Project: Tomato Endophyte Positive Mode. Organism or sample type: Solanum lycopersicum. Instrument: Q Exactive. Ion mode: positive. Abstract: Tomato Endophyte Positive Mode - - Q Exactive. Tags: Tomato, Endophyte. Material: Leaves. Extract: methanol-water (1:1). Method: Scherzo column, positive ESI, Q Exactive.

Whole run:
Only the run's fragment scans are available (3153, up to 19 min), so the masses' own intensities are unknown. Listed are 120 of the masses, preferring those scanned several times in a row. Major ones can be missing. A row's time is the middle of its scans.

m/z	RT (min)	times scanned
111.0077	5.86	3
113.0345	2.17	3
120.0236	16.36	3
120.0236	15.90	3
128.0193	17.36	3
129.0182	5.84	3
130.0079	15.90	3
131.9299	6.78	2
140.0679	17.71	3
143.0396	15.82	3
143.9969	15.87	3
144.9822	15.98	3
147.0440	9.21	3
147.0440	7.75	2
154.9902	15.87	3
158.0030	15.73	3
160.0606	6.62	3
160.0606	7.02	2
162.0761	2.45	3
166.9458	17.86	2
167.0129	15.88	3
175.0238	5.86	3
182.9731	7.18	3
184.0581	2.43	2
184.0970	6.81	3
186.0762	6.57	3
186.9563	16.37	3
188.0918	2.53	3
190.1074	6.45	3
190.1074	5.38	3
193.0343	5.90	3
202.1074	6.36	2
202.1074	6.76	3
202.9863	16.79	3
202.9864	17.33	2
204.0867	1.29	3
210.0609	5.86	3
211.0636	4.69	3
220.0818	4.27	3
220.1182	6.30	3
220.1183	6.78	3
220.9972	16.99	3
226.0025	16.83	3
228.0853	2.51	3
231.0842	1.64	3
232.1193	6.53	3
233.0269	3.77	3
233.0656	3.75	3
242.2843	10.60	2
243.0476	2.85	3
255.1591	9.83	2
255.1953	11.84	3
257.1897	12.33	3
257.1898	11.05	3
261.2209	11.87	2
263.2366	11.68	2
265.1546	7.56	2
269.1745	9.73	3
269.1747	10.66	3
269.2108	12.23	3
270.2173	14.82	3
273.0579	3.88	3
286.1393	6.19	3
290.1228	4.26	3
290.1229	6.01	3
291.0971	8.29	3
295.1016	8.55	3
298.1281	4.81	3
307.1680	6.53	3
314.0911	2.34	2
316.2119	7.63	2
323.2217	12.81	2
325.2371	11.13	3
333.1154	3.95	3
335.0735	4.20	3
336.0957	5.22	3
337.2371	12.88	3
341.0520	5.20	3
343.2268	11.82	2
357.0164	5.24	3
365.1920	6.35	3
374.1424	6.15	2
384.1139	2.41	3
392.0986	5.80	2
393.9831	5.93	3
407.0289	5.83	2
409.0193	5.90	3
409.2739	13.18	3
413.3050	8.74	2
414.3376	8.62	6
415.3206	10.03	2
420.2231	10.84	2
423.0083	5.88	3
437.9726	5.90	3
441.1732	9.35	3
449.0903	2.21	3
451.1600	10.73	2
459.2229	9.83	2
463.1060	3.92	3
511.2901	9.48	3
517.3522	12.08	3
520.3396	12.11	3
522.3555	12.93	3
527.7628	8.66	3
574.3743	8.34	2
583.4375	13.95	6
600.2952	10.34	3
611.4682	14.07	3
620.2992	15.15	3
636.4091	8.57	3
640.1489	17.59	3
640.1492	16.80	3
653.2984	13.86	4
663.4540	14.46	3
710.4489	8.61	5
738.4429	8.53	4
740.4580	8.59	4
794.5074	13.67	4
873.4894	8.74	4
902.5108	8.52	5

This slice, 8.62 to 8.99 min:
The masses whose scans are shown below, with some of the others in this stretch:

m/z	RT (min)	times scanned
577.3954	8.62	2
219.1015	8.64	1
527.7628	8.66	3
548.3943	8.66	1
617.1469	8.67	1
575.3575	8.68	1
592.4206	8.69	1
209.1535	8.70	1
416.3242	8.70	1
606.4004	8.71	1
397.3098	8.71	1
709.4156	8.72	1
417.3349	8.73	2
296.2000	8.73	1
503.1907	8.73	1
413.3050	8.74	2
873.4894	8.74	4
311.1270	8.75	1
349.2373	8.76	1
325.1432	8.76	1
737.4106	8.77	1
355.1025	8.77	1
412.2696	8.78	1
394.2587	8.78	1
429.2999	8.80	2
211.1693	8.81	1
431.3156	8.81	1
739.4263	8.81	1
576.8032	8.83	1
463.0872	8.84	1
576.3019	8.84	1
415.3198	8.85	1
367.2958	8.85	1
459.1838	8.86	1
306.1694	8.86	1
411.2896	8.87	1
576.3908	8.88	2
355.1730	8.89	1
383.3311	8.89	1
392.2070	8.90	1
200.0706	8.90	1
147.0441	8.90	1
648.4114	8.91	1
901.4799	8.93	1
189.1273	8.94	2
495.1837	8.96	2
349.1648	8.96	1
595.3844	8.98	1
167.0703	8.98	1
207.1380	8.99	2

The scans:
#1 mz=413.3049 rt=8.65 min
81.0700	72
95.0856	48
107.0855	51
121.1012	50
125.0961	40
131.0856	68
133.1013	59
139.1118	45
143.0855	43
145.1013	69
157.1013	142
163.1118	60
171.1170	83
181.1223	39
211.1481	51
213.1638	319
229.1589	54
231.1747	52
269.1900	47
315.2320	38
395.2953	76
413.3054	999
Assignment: Composition C27H41O3+; not identified further.
Peak assignments:
- 81.0700: C6H9+
- 95.0856: C7H11+
- 107.0855: C8H11+
- 121.1012: C9H13+
- 125.0961: C8H13O+
- 131.0856: C10H11+
- 133.1013: C10H13+
- 139.1118: C9H15O+
- 143.0855: C11H11+
- 145.1013: C11H13+
- 157.1013: C12H13+
- 163.1118: C11H15O+
- 171.1170: C13H15+
- 181.1223: C11H17O2+
- 211.1481: C16H19+
- 213.1638: C16H21+
- 229.1589: C16H21O+
- 231.1747: C16H23O+
- 269.1900: C19H25O+
- 315.2320: C21H31O2+ loss of C6H10O
- 395.2953: C27H39O2+ loss of H2O
- 413.3054: C27H41O3+ precursor

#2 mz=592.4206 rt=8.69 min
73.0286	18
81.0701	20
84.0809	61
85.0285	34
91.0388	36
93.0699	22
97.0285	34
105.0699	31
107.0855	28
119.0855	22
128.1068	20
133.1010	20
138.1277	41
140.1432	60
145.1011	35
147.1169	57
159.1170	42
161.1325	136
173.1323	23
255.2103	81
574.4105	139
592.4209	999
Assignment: Ion C34H58NO7+, likely [M+H]+ of C34H57NO7; structure open. Class: Steroids and steroid derivatives.
Candidates for C34H57NO7 [M+H]+, with the chance of each:
- 0.17 CC1CCC2(OC3CC4C5CCC6CC(OC7OC(CO)C(O)C(O)C7O)CCC6(C)C5CCC4(C)C3C2C)N(C)C1 (in silico)
- 0.83 not listed
Peak assignments:
- 73.0286: C3H5O2+
- 81.0701: C6H9+
- 84.0809: C5H10N+
- 85.0285: C4H5O2+
- 91.0388: C3H7O3+
- 93.0699: C7H9+
- 97.0285: C5H5O2+
- 105.0699: C8H9+
- 107.0855: C8H11+
- 119.0855: C9H11+
- 128.1068: C7H14NO+
- 133.1010: C10H13+
- 138.1277: C9H16N+
- 140.1432: C9H18N+
- 145.1011: C11H13+
- 147.1169: C11H15+
- 159.1170: C12H15+
- 161.1325: C12H17+
- 173.1323: C13H17+
- 255.2103: C19H27+
- 574.4105: C34H56NO6+ loss of H2O
- 592.4209: C34H58NO7+ precursor

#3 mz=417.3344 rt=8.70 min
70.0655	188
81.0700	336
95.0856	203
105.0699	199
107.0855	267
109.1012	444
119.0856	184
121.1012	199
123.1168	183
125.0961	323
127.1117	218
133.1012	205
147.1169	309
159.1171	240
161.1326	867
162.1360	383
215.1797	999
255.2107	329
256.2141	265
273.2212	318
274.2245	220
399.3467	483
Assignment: Small ions: 161.1326 C12H17+, 159.1171 C12H15+, 147.1169 C11H15+, 133.1012 C10H13+, 127.1117 C8H15O+, 125.0961 C8H13O+, 123.1168 C9H15+, 121.1012 C9H13+, 119.0856 C9H11+, 109.1012 C8H13+, 107.0855 C8H11+, 105.0699 C8H9+, 95.0856 C7H11+, 81.0700 C6H9+, 70.0655 C4H8N+. Commonly read as 70.0655 (proline immonium), though other structures fit.

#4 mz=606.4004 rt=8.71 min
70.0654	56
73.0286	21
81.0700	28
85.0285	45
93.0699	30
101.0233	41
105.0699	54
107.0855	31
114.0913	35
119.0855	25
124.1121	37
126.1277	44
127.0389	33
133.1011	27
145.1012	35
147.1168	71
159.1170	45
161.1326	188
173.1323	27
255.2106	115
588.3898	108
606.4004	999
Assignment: Ion C34H56NO8+, likely [M+H]+ of C34H55NO8; structure open. Class: Steroids and steroid derivatives.
Peak assignments:
- 70.0654: C4H8N+
- 73.0286: C3H5O2+
- 81.0700: C6H9+
- 85.0285: C4H5O2+
- 93.0699: C7H9+
- 101.0233: C4H5O3+
- 105.0699: C8H9+
- 107.0855: C8H11+
- 114.0913: C6H12NO+
- 119.0855: C9H11+
- 124.1121: C8H14N+
- 126.1277: C8H16N+
- 127.0389: C6H7O3+
- 133.1011: C10H13+
- 145.1012: C11H13+
- 147.1168: C11H15+
- 159.1170: C12H15+
- 161.1326: C12H17+
- 173.1323: C13H17+
- 255.2106: C19H27+
- 588.3898: C34H54NO7+ loss of H2O
- 606.4004: C34H56NO8+ precursor

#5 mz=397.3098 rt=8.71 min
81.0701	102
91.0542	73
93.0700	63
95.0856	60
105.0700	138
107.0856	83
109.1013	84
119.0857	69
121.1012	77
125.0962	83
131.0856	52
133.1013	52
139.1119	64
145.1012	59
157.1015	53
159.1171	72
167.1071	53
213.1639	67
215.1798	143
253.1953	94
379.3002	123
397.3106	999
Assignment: Composition C27H41O2+; not identified further.
Peak assignments:
- 81.0701: C6H9+
- 91.0542: C7H7+
- 93.0700: C7H9+
- 95.0856: C7H11+
- 105.0700: C8H9+
- 107.0856: C8H11+
- 109.1013: C8H13+
- 119.0857: C9H11+
- 121.1012: C9H13+
- 125.0962: C8H13O+
- 131.0856: C10H11+
- 133.1013: C10H13+
- 139.1119: C9H15O+
- 145.1012: C11H13+
- 157.1015: C12H13+
- 159.1171: C12H15+
- 167.1071: C10H15O2+
- 213.1639: C16H21+
- 215.1798: C16H23+
- 253.1953: C19H25+
- 379.3002: C27H39O+ loss of H2O
- 397.3106: C27H41O2+ precursor

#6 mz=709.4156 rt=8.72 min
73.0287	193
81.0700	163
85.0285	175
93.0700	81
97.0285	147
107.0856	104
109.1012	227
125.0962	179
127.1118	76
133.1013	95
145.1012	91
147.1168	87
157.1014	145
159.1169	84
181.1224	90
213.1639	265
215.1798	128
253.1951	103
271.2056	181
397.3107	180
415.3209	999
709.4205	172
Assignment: Composition C38H61O12+; not identified further.
Candidates, with the chance of each:
- 0.18 CC1CCC2(OC1)OC1CC3C4CCC5CC(OC6OC(COC7OCC(O)C(O)C7O)C(O)C(O)C6O)CCC5(C)C4CCC3(C)C1(O)C2C as [M+H-H2O]+
- 0.10 Sprengerinin A, CC1CCC2(OC1)OC1CC3C4CC=C5CC(OC6OC(CO)C(OC7OCC(O)C(O)C7O)C(O)C6O)CCC5(C)C4CCC3(C)C1C2C as [M+H]+
- 0.07 CC1CCC2(OC1)OC1CC3C4CC=C5CC(OC6OC(COC7OCC(O)C(O)C7O)C(O)C(O)C6O)CCC5(C)C4CCC3(C)C1C2C as [M+H]+
- 0.07 CC(CCC1(O)OC2CC3C4CCC5CC(O)C(OC6OCC(O)C(O)C6O)CC5(C)C4CCC3(C)C2C1C)COC1OC(CO)C(O)C(O)C1O as [M+H-2H2O]+
- 0.04 CC1CCC2(OC1)OC1CC3C4CC=C5CC(OC6OC(CO)C(O)C(O)C6OC6OCC(O)C(O)C6O)CCC5(C)C4CCC3(C)C1C2C as [M+H]+
- 0.54 not listed
Peak assignments:
- 73.0287: C3H5O2+
- 81.0700: C6H9+
- 85.0285: C4H5O2+
- 93.0700: C7H9+
- 97.0285: C5H5O2+
- 107.0856: C8H11+
- 109.1012: C8H13+
- 125.0962: C8H13O+
- 127.1118: C8H15O+
- 133.1013: C10H13+
- 145.1012: C11H13+
- 147.1168: C11H15+
- 157.1014: C12H13+
- 159.1169: C12H15+
- 181.1224: C11H17O2+
- 213.1639: C16H21+
- 215.1798: C16H23+
- 253.1951: C19H25+
- 271.2056: C19H27O+
- 397.3107: C27H41O2+
- 415.3209: C27H43O3+
- 709.4205: C38H61O12+ precursor

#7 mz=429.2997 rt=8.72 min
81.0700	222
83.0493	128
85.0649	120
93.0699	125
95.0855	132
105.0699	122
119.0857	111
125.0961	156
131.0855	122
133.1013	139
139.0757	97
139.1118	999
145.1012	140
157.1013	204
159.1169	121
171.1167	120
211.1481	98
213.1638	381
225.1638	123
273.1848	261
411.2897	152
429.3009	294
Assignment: Composition C27H41O4+; not identified further.
Peak assignments:
- 81.0700: C6H9+
- 83.0493: C5H7O+
- 85.0649: C5H9O+
- 93.0699: C7H9+
- 95.0855: C7H11+
- 105.0699: C8H9+
- 119.0857: C9H11+
- 125.0961: C8H13O+
- 131.0855: C10H11+
- 133.1013: C10H13+
- 139.0757: C8H11O2+
- 139.1118: C9H15O+
- 145.1012: C11H13+
- 157.1013: C12H13+
- 159.1169: C12H15+
- 171.1167: C13H15+
- 211.1481: C16H19+
- 213.1638: C16H21+
- 225.1638: C17H21+
- 273.1848: C18H25O2+
- 411.2897: C27H39O3+ loss of H2O
- 429.3009: C27H41O4+ precursor

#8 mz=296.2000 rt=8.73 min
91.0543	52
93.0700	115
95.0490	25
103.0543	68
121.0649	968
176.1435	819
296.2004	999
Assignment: Composition C20H26NO+; not identified further.
Peak assignments:
- 91.0543: C7H7+
- 93.0700: C7H9+
- 103.0543: C8H7+
- 121.0649: C8H9O+
- 176.1435: C12H18N+
- 296.2004: C20H26NO+ precursor

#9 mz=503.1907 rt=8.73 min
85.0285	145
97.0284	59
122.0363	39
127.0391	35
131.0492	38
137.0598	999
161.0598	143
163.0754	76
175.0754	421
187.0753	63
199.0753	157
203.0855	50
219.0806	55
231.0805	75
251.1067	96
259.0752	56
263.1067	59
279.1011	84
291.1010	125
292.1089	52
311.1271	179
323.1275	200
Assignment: Composition C26H31O10+; not identified further.
Peak assignments:
- 85.0285: C4H5O2+
- 97.0284: C5H5O2+
- 137.0598: C8H9O2+
- 161.0598: C10H9O2+
- 163.0754: C10H11O2+
- 175.0754: C11H11O2+
- 187.0753: C12H11O2+
- 199.0753: C13H11O2+
- 203.0855: C16H11+
- 219.0806: C16H11O+
- 231.0805: C17H11O+
- 251.1067: C17H15O2+
- 259.0752: C18H11O2+
- 263.1067: C18H15O2+
- 279.1011: C18H15O3+
- 291.1010: C19H15O3+
- 311.1271: C19H19O4+
- 323.1275: C20H19O4+

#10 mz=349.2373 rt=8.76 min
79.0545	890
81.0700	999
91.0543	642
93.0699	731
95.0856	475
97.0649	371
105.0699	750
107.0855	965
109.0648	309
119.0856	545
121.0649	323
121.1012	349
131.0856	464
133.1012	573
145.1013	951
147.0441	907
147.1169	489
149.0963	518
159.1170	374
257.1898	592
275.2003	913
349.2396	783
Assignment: Tentatively the lipid MG 18:4;O (C21H34O5, [M+H-H2O]+).
Peak assignments:
- 79.0545: C6H7+
- 81.0700: C6H9+
- 91.0543: C7H7+
- 93.0699: C7H9+
- 95.0856: C7H11+
- 97.0649: C6H9O+
- 105.0699: C8H9+
- 107.0855: C8H11+
- 109.0648: C7H9O+
- 119.0856: C9H11+
- 121.0649: C8H9O+
- 121.1012: C9H13+
- 131.0856: C10H11+
- 133.1012: C10H13+
- 145.1013: C11H13+
- 147.0441: C9H7O2+
- 147.1169: C11H15+
- 149.0963: C10H13O+
- 159.1170: C12H15+
- 257.1898: C18H25O+ loss of C3H8O3
- 275.2003: C18H27O2+ loss of C3H6O2
- 349.2396: C21H33O4+ precursor

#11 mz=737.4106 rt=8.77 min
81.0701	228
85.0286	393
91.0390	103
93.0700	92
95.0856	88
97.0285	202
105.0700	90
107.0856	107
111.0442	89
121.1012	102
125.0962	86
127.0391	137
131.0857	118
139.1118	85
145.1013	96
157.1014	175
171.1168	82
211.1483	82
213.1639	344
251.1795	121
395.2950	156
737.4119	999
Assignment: [M+H-H2O]+ of C39H62O14; a weak lead is CC1CCC2(OC1)OC1CC3C4CC=C5CC(OC6OC(CO)C(OC7OC(CO)C(O)C(O)C7O)C(O)C6O)CCC5(C)C4CCC3(C)C1(O)C2C or something close to it. Class: Steroids and steroid derivatives.
Peak assignments:
- 81.0701: C6H9+
- 85.0286: C4H5O2+
- 91.0390: C3H7O3+
- 93.0700: C7H9+
- 95.0856: C7H11+
- 97.0285: C5H5O2+
- 105.0700: C8H9+
- 107.0856: C8H11+
- 111.0442: C6H7O2+
- 121.1012: C9H13+
- 125.0962: C8H13O+
- 127.0391: C6H7O3+
- 131.0857: C10H11+
- 139.1118: C9H15O+
- 145.1013: C11H13+
- 157.1014: C12H13+
- 171.1168: C13H15+
- 211.1483: C16H19+
- 213.1639: C16H21+
- 251.1795: C19H23+
- 395.2950: C27H39O2+
- 737.4119: C39H61O13+ precursor

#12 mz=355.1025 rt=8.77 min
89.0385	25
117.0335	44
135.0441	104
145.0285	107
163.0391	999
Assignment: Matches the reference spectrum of Chlorogenic Acid. Formula C16H18O9, ion [M+H]+, structure O=C(C=Cc1ccc(O)c(O)c1)OC1CC(O)(C(=O)O)CC(O)C1O. Ambiguous: Cryptochlorogenic acid (O=C(C=Cc1ccc(O)c(O)c1)OC1C(O)CC(O)(C(=O)O)CC1O) fits too. Compound class: Organooxygen compounds.
Peak assignments:
- 89.0385: C7H5+
- 117.0335: C8H5O+
- 135.0441: C8H7O2+
- 145.0285: C9H5O2+
- 163.0391: C9H7O3+

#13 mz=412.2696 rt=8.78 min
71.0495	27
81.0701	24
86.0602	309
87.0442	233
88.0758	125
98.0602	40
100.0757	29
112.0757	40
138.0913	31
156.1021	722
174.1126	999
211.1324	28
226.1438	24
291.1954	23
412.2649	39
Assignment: Ion formula probably C22H38NO6+.
Peak assignments:
- 86.0602: C4H8NO+
- 87.0442: C4H7O2+
- 88.0758: C4H10NO+
- 112.0757: C6H10NO+
- 156.1021: C8H14NO2+
- 174.1126: C8H16NO3+
- 412.2649: C22H38NO6+ precursor

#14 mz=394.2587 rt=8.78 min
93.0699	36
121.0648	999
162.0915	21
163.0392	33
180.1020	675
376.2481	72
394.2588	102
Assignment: Ion C22H36NO5+, likely [M+H]+ of C22H35NO5; structure open.
Peak assignments:
- 121.0648: C8H9O+
- 180.1020: C10H14NO2+
- 376.2481: C22H34NO4+ loss of H2O
- 394.2588: C22H36NO5+ precursor

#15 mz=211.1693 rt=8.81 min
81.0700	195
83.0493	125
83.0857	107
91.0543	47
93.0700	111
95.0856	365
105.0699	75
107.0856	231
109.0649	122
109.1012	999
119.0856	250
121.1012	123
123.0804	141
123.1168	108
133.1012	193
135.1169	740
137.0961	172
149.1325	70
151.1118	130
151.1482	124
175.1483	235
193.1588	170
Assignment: Composition C13H23O2+; not identified further.
Peak assignments:
- 81.0700: C6H9+
- 83.0493: C5H7O+
- 83.0857: C6H11+
- 91.0543: C7H7+
- 93.0700: C7H9+
- 95.0856: C7H11+
- 105.0699: C8H9+
- 107.0856: C8H11+
- 109.0649: C7H9O+
- 109.1012: C8H13+
- 121.1012: C9H13+ loss of C4H10O2
- 123.0804: C8H11O+ loss of C5H12O
- 123.1168: C9H15+ loss of C4H8O2
- 133.1012: C10H13+
- 135.1169: C10H15+ loss of C3H8O2
- 137.0961: C9H13O+ loss of C4H10O
- 149.1325: C11H17+ loss of C2H6O2
- 151.1118: C10H15O+ loss of C3H8O
- 151.1482: C11H19+ loss of C2H4O2
- 175.1483: C13H19+ loss of 2 H2O
- 193.1588: C13H21O+ loss of H2O

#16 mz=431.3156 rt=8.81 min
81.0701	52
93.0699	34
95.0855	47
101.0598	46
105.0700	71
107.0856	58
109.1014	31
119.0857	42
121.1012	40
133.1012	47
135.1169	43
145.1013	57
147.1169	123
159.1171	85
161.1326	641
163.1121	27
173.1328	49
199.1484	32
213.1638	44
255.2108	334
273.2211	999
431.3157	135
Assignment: Composition C27H43O4+; not identified further. Class: Steroids and steroid derivatives.
Peak assignments:
- 81.0701: C6H9+
- 95.0855: C7H11+
- 101.0598: C5H9O2+
- 105.0700: C8H9+
- 107.0856: C8H11+
- 119.0857: C9H11+
- 133.1012: C10H13+
- 135.1169: C10H15+
- 145.1013: C11H13+
- 147.1169: C11H15+
- 159.1171: C12H15+
- 161.1326: C12H17+
- 173.1328: C13H17+
- 213.1638: C16H21+
- 255.2108: C19H27+
- 273.2211: C19H29O+
- 431.3157: C27H43O4+ precursor

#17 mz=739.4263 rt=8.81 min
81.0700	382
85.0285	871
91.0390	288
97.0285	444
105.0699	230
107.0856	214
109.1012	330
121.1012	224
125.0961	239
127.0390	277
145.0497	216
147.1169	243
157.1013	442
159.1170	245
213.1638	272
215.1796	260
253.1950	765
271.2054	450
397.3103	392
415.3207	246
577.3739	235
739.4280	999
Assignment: Ion C39H63O13+, likely [M+H]+ of C39H62O13; structure open. Class: Steroids and steroid derivatives.
Candidates, with the chance of each:
- 0.10 Melongoside F, CC1CCC2(OC1)OC1CC3C4CC=C5CC(OC6OC(CO)C(O)C(O)C6OC6OC(CO)C(O)C(O)C6O)CCC5(C)C4CCC3(C)C1C2C as [M+H]+
- 0.05 Funkioside C, CC1CCC2(OC1)OC1CC3C4CC=C5CC(OC6OC(CO)C(OC7OC(CO)C(O)C(O)C7O)C(O)C6O)CCC5(C)C4CCC3(C)C1C2C as [M+H]+
- 0.05 CC(CCC1(O)OC2CC3C4CC=C5CC(OC6OC(CO)C(O)C(O)C6O)CCC5(C)C4CCC3(C)C2C1C)COC1OC(CO)C(O)C(O)C1O as [M+H-H2O]+
- 0.80 not listed
Peak assignments:
- 81.0700: C6H9+
- 85.0285: C4H5O2+
- 91.0390: C3H7O3+
- 97.0285: C5H5O2+
- 105.0699: C8H9+
- 107.0856: C8H11+
- 109.1012: C8H13+
- 121.1012: C9H13+
- 125.0961: C8H13O+
- 127.0390: C6H7O3+
- 145.0497: C6H9O4+
- 147.1169: C11H15+
- 157.1013: C12H13+
- 159.1170: C12H15+
- 213.1638: C16H21+
- 215.1796: C16H23+
- 253.1950: C19H25+
- 271.2054: C19H27O+
- 397.3103: C27H41O2+
- 415.3207: C27H43O3+
- 577.3739: C33H53O8+
- 739.4280: C39H63O13+ precursor

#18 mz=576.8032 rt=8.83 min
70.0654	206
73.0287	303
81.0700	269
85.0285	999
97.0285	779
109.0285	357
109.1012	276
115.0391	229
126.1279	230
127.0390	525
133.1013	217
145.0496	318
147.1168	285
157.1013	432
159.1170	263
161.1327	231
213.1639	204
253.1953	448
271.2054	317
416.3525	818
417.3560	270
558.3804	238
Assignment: Small ions: 161.1327 C12H17+, 159.1170 C12H15+, 157.1013 C12H13+, 147.1168 C11H15+, 133.1013 C10H13+, 127.0390 C6H7O3+, 126.1279 C8H16N+, 115.0391 C5H7O3+, 109.1012 C8H13+, 109.0285 C6H5O2+, 97.0285 C5H5O2+, 85.0285 C4H5O2+, 81.0700 C6H9+, 73.0287 C3H5O2+, 70.0654 C4H8N+. Commonly read as 70.0654 (proline immonium), though other structures fit.

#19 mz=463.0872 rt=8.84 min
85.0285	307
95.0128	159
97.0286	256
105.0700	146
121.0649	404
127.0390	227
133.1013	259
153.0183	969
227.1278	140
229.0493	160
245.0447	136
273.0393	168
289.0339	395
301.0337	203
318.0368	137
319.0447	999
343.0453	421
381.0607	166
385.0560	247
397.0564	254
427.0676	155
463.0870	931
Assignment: Composition C21H19O12+; not identified further.
Peak assignments:
- 85.0285: C4H5O2+
- 95.0128: C5H3O2+
- 97.0286: C5H5O2+
- 105.0700: C8H9+
- 121.0649: C8H9O+
- 127.0390: C6H7O3+
- 133.1013: C10H13+
- 153.0183: C7H5O4+
- 229.0493: C13H9O4+
- 245.0447: C13H9O5+
- 273.0393: C14H9O6+
- 289.0339: C14H9O7+
- 301.0337: C15H9O7+
- 318.0368: C15H10O8+•
- 319.0447: C15H11O8+
- 343.0453: C17H11O8+
- 381.0607: C20H13O8+
- 385.0560: C19H13O9+ loss of C2H6O3
- 397.0564: C20H13O9+
- 427.0676: C21H15O10+ loss of 2 H2O
- 463.0870: C21H19O12+ precursor

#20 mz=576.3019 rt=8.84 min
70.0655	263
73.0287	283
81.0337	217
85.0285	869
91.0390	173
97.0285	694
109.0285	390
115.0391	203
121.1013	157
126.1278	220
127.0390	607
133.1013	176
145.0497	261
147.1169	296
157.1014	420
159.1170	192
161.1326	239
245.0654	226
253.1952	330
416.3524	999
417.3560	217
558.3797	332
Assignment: Ion formula probably C27H46NO12+.
Peak assignments:
- 73.0287: C3H5O2+
- 81.0337: C5H5O+
- 85.0285: C4H5O2+
- 91.0390: C3H7O3+
- 97.0285: C5H5O2+
- 109.0285: C6H5O2+
- 115.0391: C5H7O3+
- 121.1013: C9H13+
- 127.0390: C6H7O3+
- 133.1013: C10H13+
- 145.0497: C6H9O4+
- 147.1169: C11H15+
- 157.1014: C12H13+
- 159.1170: C12H15+
- 161.1326: C12H17+
- 245.0654: C10H13O7+
- 253.1952: C19H25+

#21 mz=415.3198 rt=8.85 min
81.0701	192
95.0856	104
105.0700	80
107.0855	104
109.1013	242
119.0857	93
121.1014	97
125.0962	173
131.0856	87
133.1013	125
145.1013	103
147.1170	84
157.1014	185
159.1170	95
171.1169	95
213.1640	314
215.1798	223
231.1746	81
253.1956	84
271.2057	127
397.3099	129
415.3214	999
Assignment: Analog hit: Solasodine | CC1CCC2(NC1)OC1CC3C4CC=C5CC(O)CCC5(C)C4CCC3(C)C1C2C | [M+H]+ | delta +0.9840 | +O -HN. Formula C27H42O3, [M+H]+. The link is tentative.
Peak assignments:
- 81.0701: C6H9+
- 95.0856: C7H11+
- 105.0700: C8H9+
- 107.0855: C8H11+
- 109.1013: C8H13+
- 119.0857: C9H11+
- 121.1014: C9H13+
- 125.0962: C8H13O+
- 131.0856: C10H11+
- 133.1013: C10H13+
- 145.1013: C11H13+
- 147.1170: C11H15+
- 157.1014: C12H13+
- 159.1170: C12H15+
- 171.1169: C13H15+
- 213.1640: C16H21+
- 253.1956: C19H25+
- 271.2057: C19H27O+
- 397.3099: C27H41O2+ loss of H2O
- 415.3214: C27H43O3+ precursor

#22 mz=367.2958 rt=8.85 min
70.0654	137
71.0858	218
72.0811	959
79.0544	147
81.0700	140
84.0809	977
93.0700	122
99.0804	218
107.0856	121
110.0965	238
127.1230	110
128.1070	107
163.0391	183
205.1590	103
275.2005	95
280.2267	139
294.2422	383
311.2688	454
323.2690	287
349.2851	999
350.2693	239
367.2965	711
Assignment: Composition C21H39N2O3+; not identified further.
Peak assignments:
- 70.0654: C4H8N+
- 71.0858: C5H11+
- 72.0811: C4H10N+
- 79.0544: C6H7+
- 81.0700: C6H9+
- 84.0809: C5H10N+
- 93.0700: C7H9+
- 99.0804: C6H11O+
- 107.0856: C8H11+
- 110.0965: C7H12N+
- 127.1230: C7H15N2+
- 128.1070: C7H14NO+
- 163.0391: C9H7O3+
- 205.1590: C14H21O+
- 275.2005: C18H27O2+
- 280.2267: C17H30NO2+ loss of C4H9NO
- 294.2422: C18H32NO2+ loss of C3H7NO
- 311.2688: C18H35N2O2+ loss of C3H4O
- 323.2690: C19H35N2O2+ loss of C2H4O
- 349.2851: C21H37N2O2+ loss of H2O
- 350.2693: C21H36NO3+ loss of NH3
- 367.2965: C21H39N2O3+ precursor

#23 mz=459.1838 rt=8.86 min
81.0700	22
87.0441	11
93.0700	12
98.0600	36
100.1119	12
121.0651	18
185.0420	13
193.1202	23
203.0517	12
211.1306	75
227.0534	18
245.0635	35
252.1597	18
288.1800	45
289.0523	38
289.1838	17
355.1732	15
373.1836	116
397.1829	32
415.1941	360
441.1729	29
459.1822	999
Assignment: Ion C19H32NaO11+, likely [M+Na]+ of C19H32O11; structure open.
Peak assignments:
- 81.0700: C6H9+
- 121.0651: C8H9O+
- 193.1202: C10H18NaO2+
- 211.1306: C10H20NaO3+
- 227.0534: C8H12NaO6+
- 245.0635: C8H14NaO7+
- 289.0523: C9H14NaO9+
- 355.1732: C16H28NaO7+
- 373.1836: C16H30NaO8+ loss of C3H2O3
- 397.1829: C18H30NaO8+ loss of CH2O3
- 415.1941: C18H32NaO9+ loss of CO2
- 441.1729: C19H30NaO10+ loss of H2O
- 459.1822: C19H32NaO11+ precursor

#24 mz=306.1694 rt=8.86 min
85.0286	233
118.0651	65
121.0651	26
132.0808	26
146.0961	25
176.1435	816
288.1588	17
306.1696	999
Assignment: Composition C17H24NO4+; not identified further.
Peak assignments:
- 85.0286: C4H5O2+
- 118.0651: C8H8N+
- 176.1435: C12H18N+
- 306.1696: C17H24NO4+ precursor

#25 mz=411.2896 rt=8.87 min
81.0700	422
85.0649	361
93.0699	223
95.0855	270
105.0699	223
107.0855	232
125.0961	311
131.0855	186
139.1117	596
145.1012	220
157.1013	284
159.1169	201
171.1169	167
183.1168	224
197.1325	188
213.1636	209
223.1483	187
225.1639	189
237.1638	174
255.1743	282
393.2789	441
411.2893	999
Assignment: Composition C27H39O3+; not identified further.
Peak assignments:
- 81.0700: C6H9+
- 85.0649: C5H9O+
- 93.0699: C7H9+
- 95.0855: C7H11+
- 105.0699: C8H9+
- 107.0855: C8H11+
- 125.0961: C8H13O+
- 131.0855: C10H11+
- 139.1117: C9H15O+
- 145.1012: C11H13+
- 157.1013: C12H13+
- 159.1169: C12H15+
- 171.1169: C13H15+
- 183.1168: C14H15+
- 197.1325: C15H17+
- 213.1636: C16H21+
- 223.1483: C17H19+
- 225.1639: C17H21+
- 237.1638: C18H21+
- 255.1743: C18H23O+
- 393.2789: C27H37O2+ loss of H2O
- 411.2893: C27H39O3+ precursor

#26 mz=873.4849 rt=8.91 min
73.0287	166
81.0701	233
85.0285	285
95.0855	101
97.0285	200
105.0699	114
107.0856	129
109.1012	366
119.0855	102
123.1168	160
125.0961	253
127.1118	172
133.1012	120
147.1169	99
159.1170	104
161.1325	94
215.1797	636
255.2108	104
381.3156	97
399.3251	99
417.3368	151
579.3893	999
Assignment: Small ions: 161.1325 C12H17+, 159.1170 C12H15+, 147.1169 C11H15+, 133.1012 C10H13+, 127.1118 C8H15O+, 125.0961 C8H13O+, 123.1168 C9H15+, 119.0855 C9H11+, 109.1012 C8H13+, 107.0856 C8H11+, 105.0699 C8H9+, 97.0285 C5H5O2+, 95.0855 C7H11+, 85.0285 C4H5O2+, 81.0701 C6H9+, 73.0287 C3H5O2+.

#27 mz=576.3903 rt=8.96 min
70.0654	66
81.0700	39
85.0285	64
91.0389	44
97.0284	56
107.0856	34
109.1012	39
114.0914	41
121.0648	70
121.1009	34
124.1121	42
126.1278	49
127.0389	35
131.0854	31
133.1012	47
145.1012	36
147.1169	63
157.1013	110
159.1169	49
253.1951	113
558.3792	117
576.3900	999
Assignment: Composition C33H54NO7+; not identified further. Class: Steroids and steroid derivatives.
Peak assignments:
- 70.0654: C4H8N+
- 81.0700: C6H9+
- 85.0285: C4H5O2+
- 91.0389: C3H7O3+
- 97.0284: C5H5O2+
- 107.0856: C8H11+
- 109.1012: C8H13+
- 114.0914: C6H12NO+
- 121.0648: C8H9O+
- 121.1009: C9H13+
- 124.1121: C8H14N+
- 126.1278: C8H16N+
- 127.0389: C6H7O3+
- 131.0854: C10H11+
- 133.1012: C10H13+
- 145.1012: C11H13+
- 147.1169: C11H15+
- 157.1013: C12H13+
- 159.1169: C12H15+
- 253.1951: C19H25+
- 558.3792: C33H52NO6+ loss of H2O
- 576.3900: C33H54NO7+ precursor

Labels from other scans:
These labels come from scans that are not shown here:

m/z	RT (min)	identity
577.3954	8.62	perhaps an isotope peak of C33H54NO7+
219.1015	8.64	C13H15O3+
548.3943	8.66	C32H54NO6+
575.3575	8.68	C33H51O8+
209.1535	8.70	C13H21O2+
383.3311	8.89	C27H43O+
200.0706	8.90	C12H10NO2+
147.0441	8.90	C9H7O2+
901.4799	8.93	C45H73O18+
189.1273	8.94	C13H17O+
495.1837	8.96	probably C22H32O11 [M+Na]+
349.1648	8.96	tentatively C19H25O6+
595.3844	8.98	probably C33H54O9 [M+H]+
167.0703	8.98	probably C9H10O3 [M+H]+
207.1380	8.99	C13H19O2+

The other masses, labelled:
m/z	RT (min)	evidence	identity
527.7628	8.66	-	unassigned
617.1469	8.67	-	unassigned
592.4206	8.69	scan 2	probably C34H57NO7 [M+H]+
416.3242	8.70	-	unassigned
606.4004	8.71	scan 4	probably C34H55NO8 [M+H]+
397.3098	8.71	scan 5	C27H41O2+
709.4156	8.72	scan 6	C38H61O12+
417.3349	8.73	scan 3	unassigned
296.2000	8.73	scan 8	C20H26NO+
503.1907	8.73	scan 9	C26H31O10+
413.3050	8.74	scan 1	C27H41O3+
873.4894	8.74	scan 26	unassigned
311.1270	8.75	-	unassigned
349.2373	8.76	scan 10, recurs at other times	tentatively MG 18:4;O, C21H34O5 [M+H-H2O]+ (perhaps background, or a peak's tail)
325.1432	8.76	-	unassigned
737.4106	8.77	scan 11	tentatively CC1CCC2(OC1)OC1CC3C4CC=C5CC(OC6OC(CO)C(OC7OC(CO)C(O)C(O)C7O)C(O)C6O)CCC5(C)C4CCC3(C)C1(O)C2C or an isomer, C39H62O14 [M+H-H2O]+
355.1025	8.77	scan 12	putatively Chlorogenic Acid or an isomer, C16H18O9 [M+H]+
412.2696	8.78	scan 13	tentatively C22H38NO6+
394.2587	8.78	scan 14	probably C22H35NO5 [M+H]+
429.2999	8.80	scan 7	C27H41O4+
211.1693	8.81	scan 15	C13H23O2+
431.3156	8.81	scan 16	C27H43O4+
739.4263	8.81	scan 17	probably C39H62O13 [M+H]+
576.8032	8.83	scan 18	unassigned
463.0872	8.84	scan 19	C21H19O12+
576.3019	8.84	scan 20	tentatively C27H46NO12+
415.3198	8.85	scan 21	probably C27H42O3 [M+H]+
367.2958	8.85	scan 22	C21H39N2O3+
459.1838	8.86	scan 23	probably C19H32O11 [M+Na]+
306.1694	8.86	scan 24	C17H24NO4+
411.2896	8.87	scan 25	C27H39O3+
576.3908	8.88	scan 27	C33H54NO7+
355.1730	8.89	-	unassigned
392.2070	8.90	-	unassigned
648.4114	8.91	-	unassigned